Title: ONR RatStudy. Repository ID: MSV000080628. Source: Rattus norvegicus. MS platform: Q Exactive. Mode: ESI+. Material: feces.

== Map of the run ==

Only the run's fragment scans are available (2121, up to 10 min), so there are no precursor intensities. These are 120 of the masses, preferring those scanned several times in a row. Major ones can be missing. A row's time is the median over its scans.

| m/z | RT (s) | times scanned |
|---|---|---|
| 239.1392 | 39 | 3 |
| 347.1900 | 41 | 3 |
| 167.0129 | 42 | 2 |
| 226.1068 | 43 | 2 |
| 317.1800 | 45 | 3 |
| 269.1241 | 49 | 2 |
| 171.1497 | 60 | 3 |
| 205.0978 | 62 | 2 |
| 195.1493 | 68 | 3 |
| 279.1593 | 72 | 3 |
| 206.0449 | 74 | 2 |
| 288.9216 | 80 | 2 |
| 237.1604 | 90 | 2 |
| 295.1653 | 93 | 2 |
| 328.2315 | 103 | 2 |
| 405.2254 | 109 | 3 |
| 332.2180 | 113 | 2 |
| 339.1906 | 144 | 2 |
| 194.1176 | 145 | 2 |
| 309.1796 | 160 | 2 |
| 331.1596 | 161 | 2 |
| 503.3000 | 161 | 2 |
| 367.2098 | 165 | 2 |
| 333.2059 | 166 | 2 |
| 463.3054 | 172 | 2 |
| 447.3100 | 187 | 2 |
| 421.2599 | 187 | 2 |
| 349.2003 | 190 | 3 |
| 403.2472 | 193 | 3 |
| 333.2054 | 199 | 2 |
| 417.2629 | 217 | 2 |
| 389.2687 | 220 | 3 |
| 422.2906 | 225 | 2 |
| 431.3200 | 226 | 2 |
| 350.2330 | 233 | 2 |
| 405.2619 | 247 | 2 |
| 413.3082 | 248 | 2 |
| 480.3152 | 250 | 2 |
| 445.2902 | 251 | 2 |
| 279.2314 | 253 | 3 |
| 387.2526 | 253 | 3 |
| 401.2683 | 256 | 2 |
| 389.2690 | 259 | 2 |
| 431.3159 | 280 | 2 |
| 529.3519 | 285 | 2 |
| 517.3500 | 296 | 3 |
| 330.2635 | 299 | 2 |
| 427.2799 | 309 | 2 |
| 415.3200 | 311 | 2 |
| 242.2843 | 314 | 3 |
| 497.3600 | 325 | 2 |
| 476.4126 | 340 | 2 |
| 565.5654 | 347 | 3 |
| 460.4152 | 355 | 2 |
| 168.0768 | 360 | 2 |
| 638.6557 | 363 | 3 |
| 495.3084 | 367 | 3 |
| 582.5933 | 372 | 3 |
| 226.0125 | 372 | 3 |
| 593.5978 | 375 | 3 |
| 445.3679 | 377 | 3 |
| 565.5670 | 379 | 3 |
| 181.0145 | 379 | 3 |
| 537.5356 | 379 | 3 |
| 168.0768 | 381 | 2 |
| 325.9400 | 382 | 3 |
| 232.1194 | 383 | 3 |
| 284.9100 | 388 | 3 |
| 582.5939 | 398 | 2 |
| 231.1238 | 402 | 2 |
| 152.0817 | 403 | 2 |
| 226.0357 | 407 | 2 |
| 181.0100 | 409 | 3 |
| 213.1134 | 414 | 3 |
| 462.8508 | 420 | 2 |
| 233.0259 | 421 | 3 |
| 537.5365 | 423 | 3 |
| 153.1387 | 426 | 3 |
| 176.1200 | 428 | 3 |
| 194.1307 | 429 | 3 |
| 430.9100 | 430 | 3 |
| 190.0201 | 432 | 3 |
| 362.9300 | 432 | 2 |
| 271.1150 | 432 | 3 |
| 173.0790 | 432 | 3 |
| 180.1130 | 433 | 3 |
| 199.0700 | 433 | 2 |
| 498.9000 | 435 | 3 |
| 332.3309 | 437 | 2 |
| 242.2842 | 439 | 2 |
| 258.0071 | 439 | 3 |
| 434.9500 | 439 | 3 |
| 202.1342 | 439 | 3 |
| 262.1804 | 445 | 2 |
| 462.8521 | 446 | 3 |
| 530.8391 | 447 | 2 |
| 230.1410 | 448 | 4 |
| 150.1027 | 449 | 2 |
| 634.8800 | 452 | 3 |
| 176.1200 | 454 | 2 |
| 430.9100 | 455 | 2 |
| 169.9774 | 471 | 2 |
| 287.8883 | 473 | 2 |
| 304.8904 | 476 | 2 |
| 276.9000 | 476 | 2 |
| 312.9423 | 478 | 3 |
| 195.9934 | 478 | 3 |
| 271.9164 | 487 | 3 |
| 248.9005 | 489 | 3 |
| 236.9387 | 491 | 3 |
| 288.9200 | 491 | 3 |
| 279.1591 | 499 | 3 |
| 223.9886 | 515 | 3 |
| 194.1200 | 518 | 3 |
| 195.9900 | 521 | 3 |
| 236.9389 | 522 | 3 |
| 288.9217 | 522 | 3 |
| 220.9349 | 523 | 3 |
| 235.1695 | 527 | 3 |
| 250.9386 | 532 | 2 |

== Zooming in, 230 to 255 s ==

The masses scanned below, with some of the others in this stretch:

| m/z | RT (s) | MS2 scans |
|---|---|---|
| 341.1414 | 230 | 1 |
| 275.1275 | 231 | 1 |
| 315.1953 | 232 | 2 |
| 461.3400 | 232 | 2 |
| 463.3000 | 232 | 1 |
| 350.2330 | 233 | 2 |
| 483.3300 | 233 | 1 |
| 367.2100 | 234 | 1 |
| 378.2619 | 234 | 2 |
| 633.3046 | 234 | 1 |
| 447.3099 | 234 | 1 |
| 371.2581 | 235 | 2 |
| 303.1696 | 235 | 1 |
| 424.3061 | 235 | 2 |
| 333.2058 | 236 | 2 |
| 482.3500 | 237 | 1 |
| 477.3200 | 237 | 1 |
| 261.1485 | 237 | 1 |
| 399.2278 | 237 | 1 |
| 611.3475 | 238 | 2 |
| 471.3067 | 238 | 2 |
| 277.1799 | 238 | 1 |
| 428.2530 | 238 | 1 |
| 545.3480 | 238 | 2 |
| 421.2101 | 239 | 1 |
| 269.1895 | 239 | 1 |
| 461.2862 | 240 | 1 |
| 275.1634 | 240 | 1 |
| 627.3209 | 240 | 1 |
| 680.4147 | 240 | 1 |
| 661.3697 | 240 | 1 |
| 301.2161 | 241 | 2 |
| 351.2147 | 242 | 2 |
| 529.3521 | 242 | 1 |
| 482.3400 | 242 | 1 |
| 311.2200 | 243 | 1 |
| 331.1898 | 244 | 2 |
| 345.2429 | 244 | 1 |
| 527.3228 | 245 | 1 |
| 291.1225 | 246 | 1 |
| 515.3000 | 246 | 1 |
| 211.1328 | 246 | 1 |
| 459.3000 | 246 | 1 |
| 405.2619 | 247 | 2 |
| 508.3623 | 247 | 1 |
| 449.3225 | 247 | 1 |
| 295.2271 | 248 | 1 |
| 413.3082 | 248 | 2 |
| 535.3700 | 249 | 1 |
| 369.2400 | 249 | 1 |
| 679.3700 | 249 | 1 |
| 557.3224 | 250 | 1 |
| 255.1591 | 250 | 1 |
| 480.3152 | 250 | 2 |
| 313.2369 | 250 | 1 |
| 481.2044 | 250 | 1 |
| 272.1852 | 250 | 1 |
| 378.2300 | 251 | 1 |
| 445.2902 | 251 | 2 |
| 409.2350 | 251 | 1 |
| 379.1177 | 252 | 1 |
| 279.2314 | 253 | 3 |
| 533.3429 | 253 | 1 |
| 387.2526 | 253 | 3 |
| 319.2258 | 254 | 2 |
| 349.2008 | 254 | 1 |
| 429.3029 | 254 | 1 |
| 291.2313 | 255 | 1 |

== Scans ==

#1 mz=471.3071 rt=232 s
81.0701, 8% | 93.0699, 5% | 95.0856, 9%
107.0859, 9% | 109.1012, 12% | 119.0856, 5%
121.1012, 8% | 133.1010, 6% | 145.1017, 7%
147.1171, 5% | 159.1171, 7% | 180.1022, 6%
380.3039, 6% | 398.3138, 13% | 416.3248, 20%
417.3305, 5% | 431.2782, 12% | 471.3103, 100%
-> Ion formula C27H44NaO5+; adduct and structure open. This ion alone may not settle the call. (p = 0.95).
Peaks: m/z 81.0701 C6H9+ | m/z 93.0699 C7H9+ | m/z 95.0856 C7H11+ | m/z 107.0859 C8H11+ | m/z 109.1012 C8H13+ | m/z 119.0856 C9H11+ | m/z 121.1012 C9H13+ | m/z 133.1010 C10H13+ | m/z 145.1017 C11H13+ | m/z 147.1171 C11H15+ | m/z 159.1171 C12H15+ | m/z 380.3039 C25H41NaO+• | m/z 398.3138 C25H43NaO2+• | m/z 471.3103 precursor

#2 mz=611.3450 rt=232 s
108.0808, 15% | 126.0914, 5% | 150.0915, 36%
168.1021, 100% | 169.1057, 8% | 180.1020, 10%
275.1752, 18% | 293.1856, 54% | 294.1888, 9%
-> Tentative composition C33H47N4O7+. (p = 0.85). Likely class: Tetrapyrroles and derivatives.
Peaks: m/z 108.0808 C7H10N+ | m/z 126.0914 C7H12NO+ | m/z 150.0915 C9H12NO+ | m/z 168.1021 C9H14NO2+ | m/z 180.1020 C10H14NO2+ | m/z 275.1752 C16H23N2O2+ | m/z 293.1856 C16H25N2O3+

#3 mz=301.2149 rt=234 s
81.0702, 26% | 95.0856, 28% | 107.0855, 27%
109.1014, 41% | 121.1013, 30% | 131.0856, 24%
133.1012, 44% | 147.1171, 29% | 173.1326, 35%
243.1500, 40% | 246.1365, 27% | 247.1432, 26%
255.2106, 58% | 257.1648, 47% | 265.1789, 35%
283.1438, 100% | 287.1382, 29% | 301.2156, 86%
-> Ion formula C20H29O2+; adduct and structure open. (p = 0.96). Likely class: Prenol lipids.
Peaks: m/z 81.0702 C6H9+ | m/z 95.0856 C7H11+ | m/z 107.0855 C8H11+ loss of C12H18O2 | m/z 109.1014 C8H13+ loss of C12H16O2 | m/z 121.1013 C9H13+ loss of C11H16O2 | m/z 131.0856 C10H11+ loss of C10H18O2 | m/z 133.1012 C10H13+ loss of C10H16O2 | m/z 147.1171 C11H15+ loss of C9H14O2 | m/z 173.1326 C13H17+ loss of C7H12O2 | m/z 255.2106 C19H27+ loss of CH2O2 | m/z 301.2156 precursor

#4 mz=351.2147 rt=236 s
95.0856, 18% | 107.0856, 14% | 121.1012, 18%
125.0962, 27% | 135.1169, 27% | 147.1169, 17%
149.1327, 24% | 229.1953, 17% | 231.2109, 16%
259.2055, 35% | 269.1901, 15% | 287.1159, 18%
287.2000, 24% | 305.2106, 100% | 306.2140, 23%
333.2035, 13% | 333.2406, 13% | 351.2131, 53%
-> Neutral losses: H2O to 333.2035, CH2O2 to 305.2106, CH2O2 + H2O to 287.2000. Tentative formulas, best first: C20H31O5+, score 0.62; C18H32NaO5+, score 0.08. Top candidate: [M+H]+ of C20H30O5. Under C20H31O5+: peaks explained: 305.2106 C19H29O3+, 287.2000 C19H27O2+, 269.1901 C19H25O+, 259.2055 C18H27O+, 231.2109 C17H27+, 229.1953 C17H25+, 149.1327 C11H17+, 147.1169 C11H15+, 135.1169 C10H15+, 125.0962 C8H13O+, 121.1012 C9H13+, 107.0856 C8H11+, 95.0856 C7H11+. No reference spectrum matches. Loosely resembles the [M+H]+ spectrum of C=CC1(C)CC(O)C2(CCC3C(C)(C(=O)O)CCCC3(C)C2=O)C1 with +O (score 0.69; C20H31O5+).

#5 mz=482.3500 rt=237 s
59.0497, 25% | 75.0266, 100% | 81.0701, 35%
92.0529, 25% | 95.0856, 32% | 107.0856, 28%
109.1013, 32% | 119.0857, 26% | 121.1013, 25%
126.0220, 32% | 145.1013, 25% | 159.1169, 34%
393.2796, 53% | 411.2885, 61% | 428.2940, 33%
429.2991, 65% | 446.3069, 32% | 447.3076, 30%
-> C27H48NO6+; most likely C27H44O6 as [M+NH4]+. No structure assigned. (p = 0.83). Likely class: Steroids and steroid derivatives. This scan alone may not settle the call.
Peaks: m/z 59.0497 C3H7O+ | m/z 81.0701 C6H9+ | m/z 95.0856 C7H11+ | m/z 107.0856 C8H11+ | m/z 109.1013 C8H13+ | m/z 119.0857 C9H11+ | m/z 121.1013 C9H13+ | m/z 145.1013 C11H13+ | m/z 159.1169 C12H15+ | m/z 393.2796 C27H37O2+ | m/z 411.2885 C27H39O3+ | m/z 428.2940 C27H40O4+• | m/z 429.2991 C27H41O4+ loss of 2 H2O + NH3 | m/z 447.3076 C27H43O5+ loss of H2O + NH3

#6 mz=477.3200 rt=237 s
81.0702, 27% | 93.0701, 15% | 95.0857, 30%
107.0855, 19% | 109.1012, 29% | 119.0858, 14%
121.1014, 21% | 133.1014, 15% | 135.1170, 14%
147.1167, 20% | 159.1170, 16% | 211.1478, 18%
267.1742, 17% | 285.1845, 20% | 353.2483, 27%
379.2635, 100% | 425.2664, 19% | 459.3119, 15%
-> Tentative composition C28H45O6+. (p = 0.53).
Peaks: m/z 81.0702 C6H9+ | m/z 93.0701 C7H9+ | m/z 95.0857 C7H11+ | m/z 107.0855 C8H11+ | m/z 109.1012 C8H13+ | m/z 119.0858 C9H11+ | m/z 121.1014 C9H13+ | m/z 133.1014 C10H13+ | m/z 135.1170 C10H15+ | m/z 147.1167 C11H15+ | m/z 159.1170 C12H15+ | m/z 211.1478 C16H19+ | m/z 285.1845 C19H25O2+ loss of C9H20O4 | m/z 379.2635 C26H35O2+ | m/z 425.2664 C27H37O4+ | m/z 459.3119 C28H43O5+ loss of H2O

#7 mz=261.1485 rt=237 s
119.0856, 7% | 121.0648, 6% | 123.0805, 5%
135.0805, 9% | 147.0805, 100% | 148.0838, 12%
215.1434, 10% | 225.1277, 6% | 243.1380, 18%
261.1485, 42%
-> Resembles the [M+H]+ spectrum of 5-Methylmellein (Cc1ccc(O)c2c1CC(C)OC2=O, m/z 193.0859); the precursor differs by +C5H8. That gives C16H20O3 ([M+H]+). Treat the relationship as a lead only.
Peaks: m/z 119.0856 C9H11+ loss of C7H10O3 | m/z 123.0805 C8H11O+ loss of C8H10O2 | m/z 147.0805 C10H11O+ loss of C6H10O2 | m/z 215.1434 C15H19O+ loss of CH2O2 | m/z 243.1380 C16H19O2+ loss of H2O | m/z 261.1485 precursor

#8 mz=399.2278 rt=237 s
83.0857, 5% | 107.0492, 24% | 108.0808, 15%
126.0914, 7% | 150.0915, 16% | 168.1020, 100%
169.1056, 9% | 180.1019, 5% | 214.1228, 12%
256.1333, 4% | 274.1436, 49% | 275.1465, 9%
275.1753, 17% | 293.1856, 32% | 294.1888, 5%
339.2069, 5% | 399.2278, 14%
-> C23H31N2O4+; most likely C23H30N2O4 as [M+H]+. No structure assigned. (p = 0.84).
Peaks: m/z 83.0857 C6H11+ | m/z 107.0492 C7H7O+ | m/z 108.0808 C7H10N+ | m/z 126.0914 C7H12NO+ | m/z 150.0915 C9H12NO+ | m/z 168.1020 C9H14NO2+ | m/z 180.1019 C10H14NO2+ | m/z 214.1228 C14H16NO+ loss of C9H15NO3 | m/z 256.1333 C16H18NO2+ loss of C7H13NO2 | m/z 274.1436 C16H20NO3+ loss of C7H11NO | m/z 275.1753 C16H23N2O2+ loss of C7H8O2 | m/z 293.1856 C16H25N2O3+ loss of C7H6O | m/z 339.2069 C21H27N2O2+ loss of C2H4O2 | m/z 399.2278 precursor

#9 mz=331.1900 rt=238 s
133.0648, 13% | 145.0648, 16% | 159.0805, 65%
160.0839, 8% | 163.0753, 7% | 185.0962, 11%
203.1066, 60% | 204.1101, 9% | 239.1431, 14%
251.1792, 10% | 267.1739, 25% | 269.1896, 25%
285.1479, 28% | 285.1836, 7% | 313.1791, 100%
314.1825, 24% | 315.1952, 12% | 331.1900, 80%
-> Ion formula C20H27O4+; adduct and structure open. (p = 1.00). Likely class: Prenol lipids.
Peaks: m/z 133.0648 C9H9O+ loss of C11H18O3 | m/z 145.0648 C10H9O+ loss of C10H18O3 | m/z 159.0805 C11H11O+ loss of C9H16O3 | m/z 163.0753 C10H11O2+ loss of C10H16O2 | m/z 185.0962 C13H13O+ loss of C7H14O3 | m/z 203.1066 C13H15O2+ loss of C7H12O2 | m/z 239.1431 C17H19O+ loss of C3H8O3 | m/z 251.1792 C19H23+ loss of CH4O4 | m/z 267.1739 C19H23O+ loss of CH2O2 + H2O | m/z 269.1896 C19H25O+ loss of CH2O3 | m/z 285.1479 C18H21O3+ loss of C2H6O | m/z 285.1836 C19H25O2+ loss of CH2O2 | m/z 313.1791 C20H25O3+ loss of H2O | m/z 331.1900 precursor

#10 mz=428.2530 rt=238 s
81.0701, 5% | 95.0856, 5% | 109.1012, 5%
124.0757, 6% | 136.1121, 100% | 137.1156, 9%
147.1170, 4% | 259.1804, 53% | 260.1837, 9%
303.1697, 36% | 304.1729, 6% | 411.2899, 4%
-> Low-mass fragments fit 136.1121 C9H14N+, 95.0856 C7H11+, 81.0701 C6H9+. Formula: undetermined. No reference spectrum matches.

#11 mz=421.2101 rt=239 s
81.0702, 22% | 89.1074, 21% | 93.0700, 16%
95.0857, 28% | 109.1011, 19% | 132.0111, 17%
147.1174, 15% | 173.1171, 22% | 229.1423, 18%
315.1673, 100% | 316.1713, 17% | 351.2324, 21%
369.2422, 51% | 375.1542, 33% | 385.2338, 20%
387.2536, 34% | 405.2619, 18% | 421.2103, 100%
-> Appears at about the same time as scan 8, and the two masses fit one molecule, C23H30N2O4, as [M+H]+ there and [M+Na]+ here. So this ion is probably C23H30N2NaO4+.
Peaks: m/z 81.0702 C6H9+ | m/z 89.1074 C4H13N2+ | m/z 93.0700 C7H9+ | m/z 95.0857 C7H11+ | m/z 109.1011 C8H13+ | m/z 147.1174 C11H15+ | m/z 173.1171 C9H17O3+ | m/z 315.1673 C16H24N2NaO3+ loss of C7H6O | m/z 375.1542 C22H24NaO4+ loss of CH6N2 | m/z 421.2103 precursor

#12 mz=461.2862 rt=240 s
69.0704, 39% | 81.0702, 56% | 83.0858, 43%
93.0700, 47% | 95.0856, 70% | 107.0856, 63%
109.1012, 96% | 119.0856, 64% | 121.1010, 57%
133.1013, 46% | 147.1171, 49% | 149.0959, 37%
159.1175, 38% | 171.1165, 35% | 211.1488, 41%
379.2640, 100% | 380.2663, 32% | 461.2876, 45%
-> Tentative composition C27H41O6+. (p = 0.76).
Peaks: m/z 69.0704 C5H9+ | m/z 81.0702 C6H9+ | m/z 83.0858 C6H11+ | m/z 93.0700 C7H9+ | m/z 95.0856 C7H11+ | m/z 107.0856 C8H11+ | m/z 109.1012 C8H13+ | m/z 119.0856 C9H11+ | m/z 121.1010 C9H13+ | m/z 133.1013 C10H13+ | m/z 147.1171 C11H15+ | m/z 149.0959 C10H13O+ | m/z 159.1175 C12H15+ | m/z 171.1165 C13H15+ | m/z 211.1488 C16H19+ | m/z 379.2640 C26H35O2+ | m/z 461.2876 precursor

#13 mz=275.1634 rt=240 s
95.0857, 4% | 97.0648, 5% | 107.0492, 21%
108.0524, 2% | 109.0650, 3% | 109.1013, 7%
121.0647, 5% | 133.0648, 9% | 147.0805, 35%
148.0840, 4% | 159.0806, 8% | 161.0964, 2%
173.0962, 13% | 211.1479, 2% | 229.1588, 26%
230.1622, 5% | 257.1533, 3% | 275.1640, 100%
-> Tentatively Podocarpic acid, CC1(C(=O)O)CCCC2(C)c3cc(O)ccc3CCC12 (C17H22O3, [M+H]+). (p = 0.62). Likely class: Prenol lipids.
Ranked candidates for C17H22O3 [M+H]+: Podocarpic acid, CC1(C(=O)O)CCCC2(C)c3cc(O)ccc3CCC12: 0.62 | 13-Hydroxy-8,11,13-podocarpatrien-18-oic acid, CC1(C(=O)O)CCCC2(C)c3ccc(O)cc3CCC12: 0.09 | CC12CCC(=O)C=C1CCC1C2=CCCC1(C)C(=O)O: 0.07 | other: 0.22
Peaks: m/z 95.0857 C7H11+ loss of C10H12O3 | m/z 97.0648 C6H9O+ loss of C11H14O2 | m/z 107.0492 C7H7O+ loss of C10H16O2 | m/z 109.0650 C7H9O+ loss of C10H14O2 | m/z 109.1013 C8H13+ loss of C9H10O3 | m/z 121.0647 C8H9O+ loss of C9H14O2 | m/z 133.0648 C9H9O+ loss of C8H14O2 | m/z 147.0805 C10H11O+ loss of C7H12O2 | m/z 159.0806 C11H11O+ loss of C6H12O2 | m/z 161.0964 C11H13O+ loss of C6H10O2 | m/z 173.0962 C12H13O+ loss of C5H10O2 | m/z 211.1479 C16H19+ loss of CH2O2 + H2O | m/z 229.1588 C16H21O+ loss of CH2O2 | m/z 257.1533 C17H21O2+ loss of H2O | m/z 275.1640 precursor

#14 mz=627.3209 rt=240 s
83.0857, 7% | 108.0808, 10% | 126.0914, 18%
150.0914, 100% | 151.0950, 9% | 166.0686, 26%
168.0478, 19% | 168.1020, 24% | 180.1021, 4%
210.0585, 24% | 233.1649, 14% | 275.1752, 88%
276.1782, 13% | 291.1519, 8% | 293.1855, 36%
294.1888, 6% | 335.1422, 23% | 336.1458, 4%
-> Tentative composition C33H47N4O6S+. (p = 0.81).
Peaks: m/z 83.0857 C6H11+ | m/z 108.0808 C7H10N+ | m/z 126.0914 C7H12NO+ | m/z 150.0914 C9H12NO+ | m/z 166.0686 C9H12NS+ | m/z 168.0478 C8H10NOS+ | m/z 168.1020 C9H14NO2+ | m/z 180.1021 C10H14NO2+ | m/z 210.0585 C10H12NO2S+ | m/z 233.1649 C14H21N2O+ | m/z 275.1752 C16H23N2O2+ | m/z 291.1519 C16H23N2OS+ | m/z 293.1855 C16H25N2O3+

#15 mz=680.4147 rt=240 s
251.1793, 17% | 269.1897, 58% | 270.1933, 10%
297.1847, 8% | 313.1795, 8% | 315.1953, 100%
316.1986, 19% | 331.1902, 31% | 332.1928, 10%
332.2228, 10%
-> Tentative composition C40H58NO8+. (p = 0.56).
Peaks: m/z 251.1793 C19H23+ | m/z 269.1897 C19H25O+ | m/z 297.1847 C20H25O2+ | m/z 313.1795 C20H25O3+ | m/z 315.1953 C20H27O3+ | m/z 331.1902 C20H27O4+ | m/z 332.2228 C20H30NO3+

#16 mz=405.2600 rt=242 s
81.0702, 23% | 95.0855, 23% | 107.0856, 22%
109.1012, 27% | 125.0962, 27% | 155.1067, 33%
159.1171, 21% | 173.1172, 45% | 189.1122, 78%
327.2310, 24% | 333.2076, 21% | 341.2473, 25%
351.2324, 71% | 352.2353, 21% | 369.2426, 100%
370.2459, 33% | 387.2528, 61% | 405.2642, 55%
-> Tentative composition C22H38NaO5+. This scan alone may not settle the call. (p = 0.75).
Peaks: m/z 81.0702 C6H9+ | m/z 95.0855 C7H11+ | m/z 107.0856 C8H11+ | m/z 109.1012 C8H13+ | m/z 125.0962 C8H13O+ | m/z 155.1067 C9H15O2+ | m/z 159.1171 C12H15+ | m/z 173.1172 C9H17O3+ | m/z 189.1122 C9H17O4+ | m/z 341.2473 C21H34NaO2+ loss of CH2O2 + H2O | m/z 387.2528 C22H36NaO4+ loss of H2O | m/z 405.2642 precursor

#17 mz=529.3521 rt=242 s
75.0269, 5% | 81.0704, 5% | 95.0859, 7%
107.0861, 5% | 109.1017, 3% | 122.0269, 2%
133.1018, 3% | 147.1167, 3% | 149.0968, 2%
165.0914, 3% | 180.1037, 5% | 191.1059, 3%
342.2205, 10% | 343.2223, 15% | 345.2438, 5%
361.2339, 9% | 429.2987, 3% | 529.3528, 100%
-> C30H50NaO6+; most likely C30H50O6 as [M+Na]+. No structure assigned. (p = 0.82).
Peaks: m/z 81.0704 C6H9+ | m/z 95.0859 C7H11+ | m/z 107.0861 C8H11+ | m/z 109.1017 C8H13+ | m/z 133.1018 C10H13+ | m/z 147.1167 C11H15+ | m/z 149.0968 C10H13O+ | m/z 165.0914 C10H13O2+ | m/z 191.1059 C12H15O2+ | m/z 343.2223 C20H32NaO3+ loss of C10H18O3 | m/z 345.2438 C22H33O3+ loss of C8H17NaO3 | m/z 361.2339 C20H34NaO4+ loss of C10H16O2 | m/z 529.3528 precursor

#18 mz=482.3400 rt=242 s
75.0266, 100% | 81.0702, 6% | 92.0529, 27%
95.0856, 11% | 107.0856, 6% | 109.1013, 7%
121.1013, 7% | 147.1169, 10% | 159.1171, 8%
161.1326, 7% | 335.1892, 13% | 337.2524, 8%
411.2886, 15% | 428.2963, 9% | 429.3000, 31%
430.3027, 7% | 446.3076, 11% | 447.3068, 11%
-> Low-mass fragments fit 161.1326 C12H17+, 159.1171 C12H15+, 147.1169 C11H15+, 121.1013 C9H13+, 109.1013 C8H13+, 107.0856 C8H11+, 95.0856 C7H11+, 81.0702 C6H9+. Formula: undetermined. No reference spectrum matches.

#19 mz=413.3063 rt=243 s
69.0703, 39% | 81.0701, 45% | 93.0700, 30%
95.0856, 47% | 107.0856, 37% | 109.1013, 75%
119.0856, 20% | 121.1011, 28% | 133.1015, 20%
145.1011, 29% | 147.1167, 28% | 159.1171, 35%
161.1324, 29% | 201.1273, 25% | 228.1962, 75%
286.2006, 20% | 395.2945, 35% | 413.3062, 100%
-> Ion formula C27H41O3+; adduct and structure open. (p = 1.00).
Peaks: m/z 69.0703 C5H9+ | m/z 81.0701 C6H9+ | m/z 93.0700 C7H9+ | m/z 95.0856 C7H11+ | m/z 107.0856 C8H11+ | m/z 109.1013 C8H13+ | m/z 119.0856 C9H11+ | m/z 121.1011 C9H13+ | m/z 133.1015 C10H13+ | m/z 145.1011 C11H13+ | m/z 147.1167 C11H15+ | m/z 159.1171 C12H15+ | m/z 161.1324 C12H17+ | m/z 201.1273 C14H17O+ | m/z 395.2945 C27H39O2+ loss of H2O | m/z 413.3062 precursor

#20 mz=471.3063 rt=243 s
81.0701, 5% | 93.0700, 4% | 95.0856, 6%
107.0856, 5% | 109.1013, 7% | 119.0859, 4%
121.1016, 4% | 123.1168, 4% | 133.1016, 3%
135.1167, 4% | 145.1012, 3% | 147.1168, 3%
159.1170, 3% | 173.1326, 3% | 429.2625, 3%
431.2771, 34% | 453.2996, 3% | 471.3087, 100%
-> Tentative composition C27H44NaO5+. (p = 0.61).
Ranked candidates for C27H44O5 [M+Na]+: C=CCC1C(O)C2C(CC(O)C3(C)C(C(C)CCC(=O)O)CCC23)C2(C)CCC(O)CC12: 0.06 | C=CCOC(=O)CCC(C)C1CCC2C3C(O)CC4CC(O)CCC4(C)C3CC(O)C12C: 0.05 | other: 0.89
Peaks: m/z 81.0701 C6H9+ | m/z 93.0700 C7H9+ | m/z 95.0856 C7H11+ | m/z 107.0856 C8H11+ | m/z 109.1013 C8H13+ | m/z 119.0859 C9H11+ | m/z 121.1016 C9H13+ | m/z 123.1168 C9H15+ | m/z 133.1016 C10H13+ | m/z 135.1167 C10H15+ | m/z 145.1012 C11H13+ | m/z 147.1168 C11H15+ | m/z 159.1170 C12H15+ | m/z 173.1326 C13H17+ | m/z 429.2625 C24H38NaO5+ loss of C3H6 | m/z 453.2996 C27H42NaO4+ loss of H2O | m/z 471.3087 precursor

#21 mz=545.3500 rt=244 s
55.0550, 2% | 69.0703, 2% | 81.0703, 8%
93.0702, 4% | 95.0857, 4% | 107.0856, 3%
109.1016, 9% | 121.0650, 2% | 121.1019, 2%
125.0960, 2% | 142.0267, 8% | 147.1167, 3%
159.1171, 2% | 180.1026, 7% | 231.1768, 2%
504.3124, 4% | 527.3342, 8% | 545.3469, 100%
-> Tentative composition C32H49O7+. This scan alone may not settle the call. (p = 0.76).
Peaks: m/z 55.0550 C4H7+ | m/z 69.0703 C5H9+ | m/z 81.0703 C6H9+ | m/z 93.0702 C7H9+ | m/z 95.0857 C7H11+ | m/z 107.0856 C8H11+ | m/z 109.1016 C8H13+ | m/z 121.0650 C8H9O+ | m/z 121.1019 C9H13+ | m/z 125.0960 C8H13O+ | m/z 142.0267 C6H6O4+• | m/z 147.1167 C11H15+ | m/z 159.1171 C12H15+ | m/z 527.3342 C32H47O6+ loss of H2O | m/z 545.3469 precursor

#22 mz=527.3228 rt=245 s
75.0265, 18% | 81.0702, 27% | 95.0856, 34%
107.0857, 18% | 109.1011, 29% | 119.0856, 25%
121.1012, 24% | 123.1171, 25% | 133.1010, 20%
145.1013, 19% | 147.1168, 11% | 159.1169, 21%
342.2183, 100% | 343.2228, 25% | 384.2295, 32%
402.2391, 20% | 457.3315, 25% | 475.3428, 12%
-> Low-mass fragments fit 159.1169 C12H15+, 147.1168 C11H15+, 145.1013 C11H13+, 133.1010 C10H13+, 123.1171 C9H15+, 121.1012 C9H13+, 119.0856 C9H11+, 109.1011 C8H13+, 107.0857 C8H11+, 95.0856 C7H11+, 81.0702 C6H9+. Formula: undetermined. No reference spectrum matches.

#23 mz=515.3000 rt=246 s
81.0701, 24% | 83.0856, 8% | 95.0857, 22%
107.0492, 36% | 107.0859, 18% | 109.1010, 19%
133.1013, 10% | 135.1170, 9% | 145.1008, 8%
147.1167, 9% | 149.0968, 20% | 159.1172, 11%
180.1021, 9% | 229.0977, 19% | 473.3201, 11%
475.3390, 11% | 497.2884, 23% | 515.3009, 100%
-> C28H44NaO7+; most likely C28H44O7 as [M+Na]+. No structure assigned. This scan alone may not settle the call. (p = 0.88).
Peaks: m/z 81.0701 C6H9+ | m/z 83.0856 C6H11+ | m/z 95.0857 C7H11+ | m/z 107.0492 C7H7O+ | m/z 107.0859 C8H11+ | m/z 109.1010 C8H13+ | m/z 133.1013 C10H13+ | m/z 135.1170 C10H15+ | m/z 145.1008 C11H13+ | m/z 147.1167 C11H15+ | m/z 149.0968 C10H13O+ | m/z 159.1172 C12H15+ | m/z 497.2884 C28H42NaO6+ loss of H2O | m/z 515.3009 precursor

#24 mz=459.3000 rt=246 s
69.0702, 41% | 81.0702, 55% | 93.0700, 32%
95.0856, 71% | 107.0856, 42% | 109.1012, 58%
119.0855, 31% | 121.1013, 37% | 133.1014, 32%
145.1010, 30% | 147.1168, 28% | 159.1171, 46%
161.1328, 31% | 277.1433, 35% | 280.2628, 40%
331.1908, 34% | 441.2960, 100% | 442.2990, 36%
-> Low-mass fragments fit 161.1328 C12H17+, 159.1171 C12H15+, 147.1168 C11H15+, 145.1010 C11H13+, 133.1014 C10H13+, 121.1013 C9H13+, 119.0855 C9H11+, 109.1012 C8H13+, 107.0856 C8H11+, 95.0856 C7H11+, 93.0700 C7H9+, 81.0702 C6H9+, 69.0702 C5H9+. Formula: undetermined. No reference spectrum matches.

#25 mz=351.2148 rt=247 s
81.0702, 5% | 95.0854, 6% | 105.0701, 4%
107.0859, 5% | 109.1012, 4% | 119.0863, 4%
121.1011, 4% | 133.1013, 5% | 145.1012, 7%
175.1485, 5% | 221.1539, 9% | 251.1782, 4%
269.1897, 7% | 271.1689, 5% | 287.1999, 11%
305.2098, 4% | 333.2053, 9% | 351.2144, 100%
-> C20H31O5+; most likely C20H30O5 as [M+H]+. No structure assigned. (p = 0.83).
Peaks: m/z 81.0702 C6H9+ | m/z 95.0854 C7H11+ | m/z 105.0701 C8H9+ | m/z 107.0859 C8H11+ | m/z 109.1012 C8H13+ | m/z 119.0863 C9H11+ | m/z 121.1011 C9H13+ | m/z 133.1013 C10H13+ | m/z 145.1012 C11H13+ | m/z 175.1485 C13H19+ loss of C7H12O5 | m/z 221.1539 C14H21O2+ loss of C6H10O3 | m/z 251.1782 C19H23+ | m/z 269.1897 C19H25O+ | m/z 271.1689 C18H23O2+ | m/z 287.1999 C19H27O2+ loss of CH2O2 + H2O | m/z 305.2098 C19H29O3+ loss of CH2O2 | m/z 333.2053 C20H29O4+ loss of H2O | m/z 351.2144 precursor

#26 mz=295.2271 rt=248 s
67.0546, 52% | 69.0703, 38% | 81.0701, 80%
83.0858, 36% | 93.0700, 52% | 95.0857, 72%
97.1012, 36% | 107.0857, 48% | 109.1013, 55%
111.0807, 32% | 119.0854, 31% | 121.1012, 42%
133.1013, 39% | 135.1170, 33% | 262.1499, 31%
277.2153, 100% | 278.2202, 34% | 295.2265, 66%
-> Ion formula C18H31O3+; adduct and structure open. (p = 1.00).
Peaks: m/z 67.0546 C5H7+ | m/z 69.0703 C5H9+ | m/z 81.0701 C6H9+ | m/z 83.0858 C6H11+ | m/z 93.0700 C7H9+ | m/z 95.0857 C7H11+ | m/z 97.1012 C7H13+ loss of C11H18O3 | m/z 107.0857 C8H11+ loss of C10H20O3 | m/z 109.1013 C8H13+ loss of C10H18O3 | m/z 111.0807 C7H11O+ loss of C11H20O2 | m/z 119.0854 C9H11+ loss of C9H20O3 | m/z 121.1012 C9H13+ loss of C9H18O3 | m/z 133.1013 C10H13+ loss of C8H18O3 | m/z 135.1170 C10H15+ loss of C8H16O3 | m/z 277.2153 C18H29O2+ loss of H2O | m/z 295.2265 precursor

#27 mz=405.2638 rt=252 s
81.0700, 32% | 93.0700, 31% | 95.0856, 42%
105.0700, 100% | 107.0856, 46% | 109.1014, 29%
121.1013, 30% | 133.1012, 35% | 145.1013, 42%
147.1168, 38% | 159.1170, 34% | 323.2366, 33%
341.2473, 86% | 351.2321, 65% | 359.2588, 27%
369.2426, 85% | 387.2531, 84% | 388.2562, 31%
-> C24H37O5+; most likely C24H36O5 as [M+H]+. No structure assigned. (p = 0.90). Likely class: Steroids and steroid derivatives.
Ranked candidates for C24H36O5 [M+H]+: 6,7-diketolithocholic acid, CC(CCC(=O)O)C1CCC2C3C(=O)C(=O)C4CC(O)CCC4(C)C3CCC12C: 0.05 | CC(CCC(=O)O)C1CCC2C3CCC4CC(O)C(=O)C(=O)C4(C)C3CCC12C: 0.04 | 2beta,3beta-Dihydroxy-6-oxo-5alpha-chol-7-en-24-oic acid, CC(CCC(=O)O)C1CCC2C3=CC(=O)C4CC(O)C(O)CC4(C)C3CCC21C: 0.04 | other: 0.87
Peaks: m/z 81.0700 C6H9+ | m/z 93.0700 C7H9+ | m/z 95.0856 C7H11+ | m/z 105.0700 C8H9+ | m/z 107.0856 C8H11+ | m/z 109.1014 C8H13+ | m/z 121.1013 C9H13+ | m/z 133.1012 C10H13+ | m/z 145.1013 C11H13+ | m/z 147.1168 C11H15+ | m/z 159.1170 C12H15+ | m/z 323.2366 C23H31O+ | m/z 341.2473 C23H33O2+ loss of CH2O2 + H2O | m/z 351.2321 C24H31O2+ loss of 3 H2O | m/z 359.2588 C23H35O3+ loss of CH2O2 | m/z 369.2426 C24H33O3+ loss of 2 H2O | m/z 387.2531 C24H35O4+ loss of H2O

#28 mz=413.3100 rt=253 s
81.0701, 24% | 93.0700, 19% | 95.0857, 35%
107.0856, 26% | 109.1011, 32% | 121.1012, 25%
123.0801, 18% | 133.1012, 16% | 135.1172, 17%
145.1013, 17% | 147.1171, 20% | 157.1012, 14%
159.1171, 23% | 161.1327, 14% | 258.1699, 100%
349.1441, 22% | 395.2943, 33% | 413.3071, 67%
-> Low-mass fragments fit 161.1327 C12H17+, 159.1171 C12H15+, 157.1012 C12H13+, 147.1171 C11H15+, 145.1013 C11H13+, 135.1172 C10H15+, 133.1012 C10H13+, 121.1012 C9H13+, 109.1011 C8H13+, 107.0856 C8H11+, 95.0857 C7H11+, 93.0700 C7H9+, 81.0701 C6H9+. Formula: undetermined. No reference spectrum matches.

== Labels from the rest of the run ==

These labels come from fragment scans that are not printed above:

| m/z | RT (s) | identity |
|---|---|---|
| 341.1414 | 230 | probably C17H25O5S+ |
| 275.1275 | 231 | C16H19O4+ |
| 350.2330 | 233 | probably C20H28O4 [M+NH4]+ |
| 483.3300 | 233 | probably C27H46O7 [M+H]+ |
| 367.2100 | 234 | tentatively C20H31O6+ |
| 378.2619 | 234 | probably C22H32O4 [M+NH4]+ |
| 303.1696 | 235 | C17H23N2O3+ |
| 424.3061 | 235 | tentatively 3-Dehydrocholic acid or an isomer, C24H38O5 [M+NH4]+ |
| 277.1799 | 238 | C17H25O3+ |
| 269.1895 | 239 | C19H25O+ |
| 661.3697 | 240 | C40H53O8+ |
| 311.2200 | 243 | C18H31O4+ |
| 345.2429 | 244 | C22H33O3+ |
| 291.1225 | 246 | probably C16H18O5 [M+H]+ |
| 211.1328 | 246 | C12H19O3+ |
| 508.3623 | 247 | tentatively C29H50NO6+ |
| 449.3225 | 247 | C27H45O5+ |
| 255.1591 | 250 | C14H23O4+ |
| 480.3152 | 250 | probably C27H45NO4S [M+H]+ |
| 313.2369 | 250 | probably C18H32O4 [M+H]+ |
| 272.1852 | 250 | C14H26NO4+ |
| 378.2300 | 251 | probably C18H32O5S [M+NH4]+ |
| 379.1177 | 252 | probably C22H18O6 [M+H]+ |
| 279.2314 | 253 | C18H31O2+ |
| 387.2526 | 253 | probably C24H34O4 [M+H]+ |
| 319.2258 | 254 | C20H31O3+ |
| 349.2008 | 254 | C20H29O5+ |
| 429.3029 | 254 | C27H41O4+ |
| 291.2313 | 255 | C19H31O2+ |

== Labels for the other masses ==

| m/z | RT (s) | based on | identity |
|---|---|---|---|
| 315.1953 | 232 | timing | probably [M+H-H2O]+ of the molecule that gives 350.2330 (C20H28O4) |
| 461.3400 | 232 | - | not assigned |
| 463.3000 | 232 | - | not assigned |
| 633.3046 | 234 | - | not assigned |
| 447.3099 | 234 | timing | probably [M+H-H2O]+ of the molecule that gives 482.3500 (C27H44O6) |
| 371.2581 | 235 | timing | probably [M+H-2H2O]+ of the molecule that gives 424.3061 (tentatively 3-Dehydrocholic acid or an isomer) |
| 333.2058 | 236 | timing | probably [M+H]+ of the molecule that gives 350.2330 (C20H28O4) |
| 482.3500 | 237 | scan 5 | probably C27H44O6 [M+NH4]+ |
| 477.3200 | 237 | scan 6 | tentatively C28H45O6+ |
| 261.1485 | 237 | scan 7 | probably C16H20O3 [M+H]+ |
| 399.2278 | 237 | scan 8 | probably C23H30N2O4 [M+H]+ |
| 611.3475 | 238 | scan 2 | tentatively C33H47N4O7+ |
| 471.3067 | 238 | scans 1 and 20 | probably C27H44NaO5+ |
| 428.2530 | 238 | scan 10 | not assigned |
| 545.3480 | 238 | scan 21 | tentatively C32H49O7+ |
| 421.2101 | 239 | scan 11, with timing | probably [M+Na]+ of the molecule that gives 399.2278 (C23H30N2O4) |
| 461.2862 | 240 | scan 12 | tentatively C27H41O6+ |
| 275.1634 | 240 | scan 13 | tentatively Podocarpic acid, C17H22O3 [M+H]+ |
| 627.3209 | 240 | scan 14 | tentatively C33H47N4O6S+ |
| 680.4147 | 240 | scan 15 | tentatively C40H58NO8+ |
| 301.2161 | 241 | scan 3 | C20H29O2+ |
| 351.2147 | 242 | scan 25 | probably C20H30O5 [M+H]+ |
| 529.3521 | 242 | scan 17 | probably C30H50O6 [M+Na]+ |
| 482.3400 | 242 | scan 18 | not assigned |
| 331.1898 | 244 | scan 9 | C20H27O4+ |
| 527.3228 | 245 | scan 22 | not assigned |
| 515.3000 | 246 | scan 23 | probably C28H44O7 [M+Na]+ |
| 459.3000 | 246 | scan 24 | not assigned |
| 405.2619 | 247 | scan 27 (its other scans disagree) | probably C24H36O5 [M+H]+ |
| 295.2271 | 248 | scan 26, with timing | probably [M+H-H2O]+ of the molecule that gives 313.2369 (C18H32O4) |
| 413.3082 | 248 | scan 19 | C27H41O3+ |
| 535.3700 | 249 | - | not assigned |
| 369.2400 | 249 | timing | probably [M+H-2H2O]+ of the molecule that gives 405.2619 (C24H36O5) |
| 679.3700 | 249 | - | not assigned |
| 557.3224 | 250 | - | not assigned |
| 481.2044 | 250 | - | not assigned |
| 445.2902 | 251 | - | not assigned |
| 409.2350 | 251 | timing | probably [M+Na]+ of the molecule that gives 387.2526 (C24H34O4) |
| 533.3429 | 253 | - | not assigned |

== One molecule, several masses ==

- At 233 s, 3 masses probably come from one molecule, C20H28O4: 350.2330 [M+NH4]+, 333.2058 [M+H]+ and 315.1953 [M+H-H2O]+.
- At 235 s, 2 masses probably come from one molecule, tentatively 3-Dehydrocholic acid or an isomer (C24H38O5): 424.3061 [M+NH4]+ and 371.2581 [M+H-2H2O]+.
- At 237 s, 2 masses probably come from one molecule, C27H44O6: 482.3500 [M+NH4]+ and 447.3099 [M+H-H2O]+.
- At 237 s, 2 masses probably come from one molecule, C23H30N2O4: 399.2278 [M+H]+ and 421.2101 [M+Na]+.
- At 247 s, 2 masses probably come from one molecule, C24H36O5: 405.2619 [M+H]+ and 369.2400 [M+H-2H2O]+.
- At 250 s, 2 masses probably come from one molecule, C18H32O4: 313.2369 [M+H]+ and 295.2271 [M+H-H2O]+.
- At 253 s, 2 masses probably come from one molecule, C24H34O4: 387.2526 [M+H]+ and 409.2350 [M+Na]+.